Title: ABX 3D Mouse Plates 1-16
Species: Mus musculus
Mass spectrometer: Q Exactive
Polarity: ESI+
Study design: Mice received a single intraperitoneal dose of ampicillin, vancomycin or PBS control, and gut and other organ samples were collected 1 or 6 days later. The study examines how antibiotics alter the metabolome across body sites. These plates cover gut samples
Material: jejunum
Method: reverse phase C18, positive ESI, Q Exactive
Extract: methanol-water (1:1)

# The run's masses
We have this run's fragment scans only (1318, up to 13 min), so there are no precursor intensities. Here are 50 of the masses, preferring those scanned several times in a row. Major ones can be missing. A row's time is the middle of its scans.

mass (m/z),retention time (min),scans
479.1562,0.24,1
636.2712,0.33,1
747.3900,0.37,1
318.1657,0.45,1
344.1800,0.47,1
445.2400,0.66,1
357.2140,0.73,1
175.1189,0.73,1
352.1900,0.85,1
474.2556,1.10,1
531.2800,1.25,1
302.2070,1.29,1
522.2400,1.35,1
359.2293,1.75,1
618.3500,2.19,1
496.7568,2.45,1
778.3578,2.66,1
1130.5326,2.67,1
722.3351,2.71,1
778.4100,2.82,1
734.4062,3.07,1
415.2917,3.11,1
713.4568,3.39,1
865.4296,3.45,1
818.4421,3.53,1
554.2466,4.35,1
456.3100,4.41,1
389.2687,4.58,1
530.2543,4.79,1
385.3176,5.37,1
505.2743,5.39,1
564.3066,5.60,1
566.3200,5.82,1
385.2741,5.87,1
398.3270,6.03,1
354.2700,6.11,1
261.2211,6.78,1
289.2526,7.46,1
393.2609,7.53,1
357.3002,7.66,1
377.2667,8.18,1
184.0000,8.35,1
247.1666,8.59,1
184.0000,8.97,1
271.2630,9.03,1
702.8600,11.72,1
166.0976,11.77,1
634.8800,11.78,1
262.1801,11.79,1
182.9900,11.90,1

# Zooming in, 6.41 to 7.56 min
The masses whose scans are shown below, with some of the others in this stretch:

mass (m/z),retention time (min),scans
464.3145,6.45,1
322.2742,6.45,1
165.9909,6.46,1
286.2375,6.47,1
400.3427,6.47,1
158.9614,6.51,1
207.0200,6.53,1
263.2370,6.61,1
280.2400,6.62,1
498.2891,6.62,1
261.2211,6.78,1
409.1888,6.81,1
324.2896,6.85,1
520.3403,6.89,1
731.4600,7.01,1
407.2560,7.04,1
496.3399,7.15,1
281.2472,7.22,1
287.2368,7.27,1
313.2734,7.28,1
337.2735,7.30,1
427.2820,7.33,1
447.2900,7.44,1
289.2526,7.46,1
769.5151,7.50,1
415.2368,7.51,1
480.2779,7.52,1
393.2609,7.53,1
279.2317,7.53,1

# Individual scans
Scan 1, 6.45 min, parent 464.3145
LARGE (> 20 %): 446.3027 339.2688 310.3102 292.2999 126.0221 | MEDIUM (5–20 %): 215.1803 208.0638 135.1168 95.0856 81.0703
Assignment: Likely the lipid LPE O-18:2 (C23H46NO6P, [M+H]+).
Peaks: 81.0703 C6H9+ | 95.0856 C7H11+ | 135.1168 C10H15+ | 215.1803 C16H23+ | 292.2999 C20H38N+ (C3H9O6P lost) | 310.3102 C20H40NO+ (C3H7O5P lost) | 446.3027 C23H45NO5P+ (H2O lost)

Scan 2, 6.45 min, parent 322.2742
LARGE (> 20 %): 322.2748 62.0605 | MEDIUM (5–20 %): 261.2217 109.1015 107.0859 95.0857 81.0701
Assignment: Tentatively the lipid NAE 18:3 (C20H35NO2, [M+H]+).
Peaks: 62.0605 C2H8NO+ | 81.0701 C6H9+ | 95.0857 C7H11+ | 107.0859 C8H11+ | 109.1015 C8H13+ | 261.2217 C18H29O+ (C2H7NO lost) | 322.2748 C20H36NO2+ (precursor)

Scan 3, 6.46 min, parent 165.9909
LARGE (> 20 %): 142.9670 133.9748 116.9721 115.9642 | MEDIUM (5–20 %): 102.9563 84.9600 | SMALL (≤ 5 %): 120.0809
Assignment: Reads as inorganic or metal-containing ion.

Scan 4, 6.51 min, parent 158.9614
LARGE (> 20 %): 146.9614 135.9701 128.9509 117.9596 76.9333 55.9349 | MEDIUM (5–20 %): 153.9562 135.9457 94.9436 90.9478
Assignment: Reads as salt cluster ion.

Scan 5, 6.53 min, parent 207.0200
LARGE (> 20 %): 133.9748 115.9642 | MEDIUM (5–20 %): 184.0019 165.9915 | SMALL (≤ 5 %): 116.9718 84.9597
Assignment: Reads as inorganic or metal-containing ion. A better scan would help confirm this.

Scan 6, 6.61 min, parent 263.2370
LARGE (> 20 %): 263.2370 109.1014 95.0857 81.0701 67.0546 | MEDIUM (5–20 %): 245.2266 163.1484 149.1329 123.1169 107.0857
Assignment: Composition C18H31O+; not identified further. Likely class: Fatty Acyls.
Peaks: 67.0546 C5H7+ (C13H24O lost) | 81.0701 C6H9+ (C12H22O lost) | 95.0857 C7H11+ (C11H20O lost) | 107.0857 C8H11+ (C10H20O lost) | 109.1014 C8H13+ (C10H18O lost) | 123.1169 C9H15+ (C9H16O lost) | 149.1329 C11H17+ (C7H14O lost) | 163.1484 C12H19+ (C6H12O lost) | 245.2266 C18H29+ (H2O lost) | 263.2370 C18H31O+ (precursor)

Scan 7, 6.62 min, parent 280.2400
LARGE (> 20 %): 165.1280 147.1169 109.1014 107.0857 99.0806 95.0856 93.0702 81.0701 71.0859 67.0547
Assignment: Low-mass fragments fit 165.1280 C11H17O+, 147.1169 C11H15+, 109.1014 C8H13+, 107.0857 C8H11+, 99.0806 C6H11O+, 95.0856 C7H11+, 93.0702 C7H9+, 81.0701 C6H9+, 71.0859 C5H11+, 67.0547 C5H7+.

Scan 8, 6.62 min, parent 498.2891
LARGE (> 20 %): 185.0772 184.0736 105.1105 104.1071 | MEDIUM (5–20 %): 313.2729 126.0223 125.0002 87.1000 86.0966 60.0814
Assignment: Low-mass fragments fit 104.1071 C5H14NO+, 86.0966 C5H12N+, 60.0814 C3H10N+. Possible markers: 104.1071 (choline).

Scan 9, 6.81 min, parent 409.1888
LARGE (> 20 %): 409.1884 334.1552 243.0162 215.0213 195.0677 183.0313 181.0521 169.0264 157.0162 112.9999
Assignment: Reads as metal adduct ion.

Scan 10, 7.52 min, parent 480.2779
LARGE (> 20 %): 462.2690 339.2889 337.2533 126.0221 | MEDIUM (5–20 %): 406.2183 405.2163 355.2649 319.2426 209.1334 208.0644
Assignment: Tentatively taurohyocholic acid, CC(CCC(=O)NCCS(=O)(=O)O)C1CCC2C3C(O)C(O)C4CC(O)CCC4(C)C3CCC12C or a related isomer (C26H45NO7S, [M+H-2H2O]+). Likely class: Steroids and steroid derivatives.
Peaks: 126.0221 C2H8NO3S+ | 208.0644 C7H14NO4S+ | 209.1334 C16H17+ | 319.2426 C24H31+ | 337.2533 C24H33O+ | 339.2889 C21H39O3+ (C5H3NO2S lost) | 355.2649 C24H35O2+ (C2H7NO3S lost) | 462.2690 C26H40NO4S+ (H2O lost)
Ranked candidates for C26H45NO7S [M+H-2H2O]+: taurohyocholic acid, CC(CCC(=O)NCCS(=O)(=O)O)C1CCC2C3C(O)C(O)C4CC(O)CCC4(C)C3CCC12C: 0.11 | Taurocholic acid, CC(CCC(=O)NCCS(=O)(=O)O)C1CCC2C3C(O)CC4CC(O)CCC4(C)C3CC(O)C12C: 0.03 | other: 0.86

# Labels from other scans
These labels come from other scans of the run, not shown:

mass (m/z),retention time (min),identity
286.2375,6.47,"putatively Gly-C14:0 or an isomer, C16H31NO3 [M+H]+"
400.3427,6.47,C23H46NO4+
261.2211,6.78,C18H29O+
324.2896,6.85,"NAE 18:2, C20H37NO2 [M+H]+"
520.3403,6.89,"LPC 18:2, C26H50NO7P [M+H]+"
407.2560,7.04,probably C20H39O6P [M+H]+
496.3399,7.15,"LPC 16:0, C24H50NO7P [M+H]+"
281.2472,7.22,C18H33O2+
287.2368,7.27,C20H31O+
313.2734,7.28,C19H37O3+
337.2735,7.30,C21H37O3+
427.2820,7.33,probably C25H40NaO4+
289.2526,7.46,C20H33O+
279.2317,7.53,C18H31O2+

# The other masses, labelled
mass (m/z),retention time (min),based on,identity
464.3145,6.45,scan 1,"likely LPE O-18:2, C23H46NO6P [M+H]+"
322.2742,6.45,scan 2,"tentatively NAE 18:3, C20H35NO2 [M+H]+"
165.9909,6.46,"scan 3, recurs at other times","probably an inorganic or metal-containing ion (perhaps background, or a peak's tail)"
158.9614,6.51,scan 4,probably a salt cluster ion
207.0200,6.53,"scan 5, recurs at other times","probably an inorganic or metal-containing ion (perhaps background, or a peak's tail)"
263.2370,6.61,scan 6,C18H31O+
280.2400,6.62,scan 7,unknown
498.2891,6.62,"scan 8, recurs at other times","unknown (perhaps background, or a peak's tail)"
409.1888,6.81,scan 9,probably a metal adduct ion
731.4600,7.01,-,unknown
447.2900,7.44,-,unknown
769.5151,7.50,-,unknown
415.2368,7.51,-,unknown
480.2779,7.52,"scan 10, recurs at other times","tentatively taurohyocholic acid or an isomer, C26H45NO7S [M+H-2H2O]+ (perhaps background, or a peak's tail)"
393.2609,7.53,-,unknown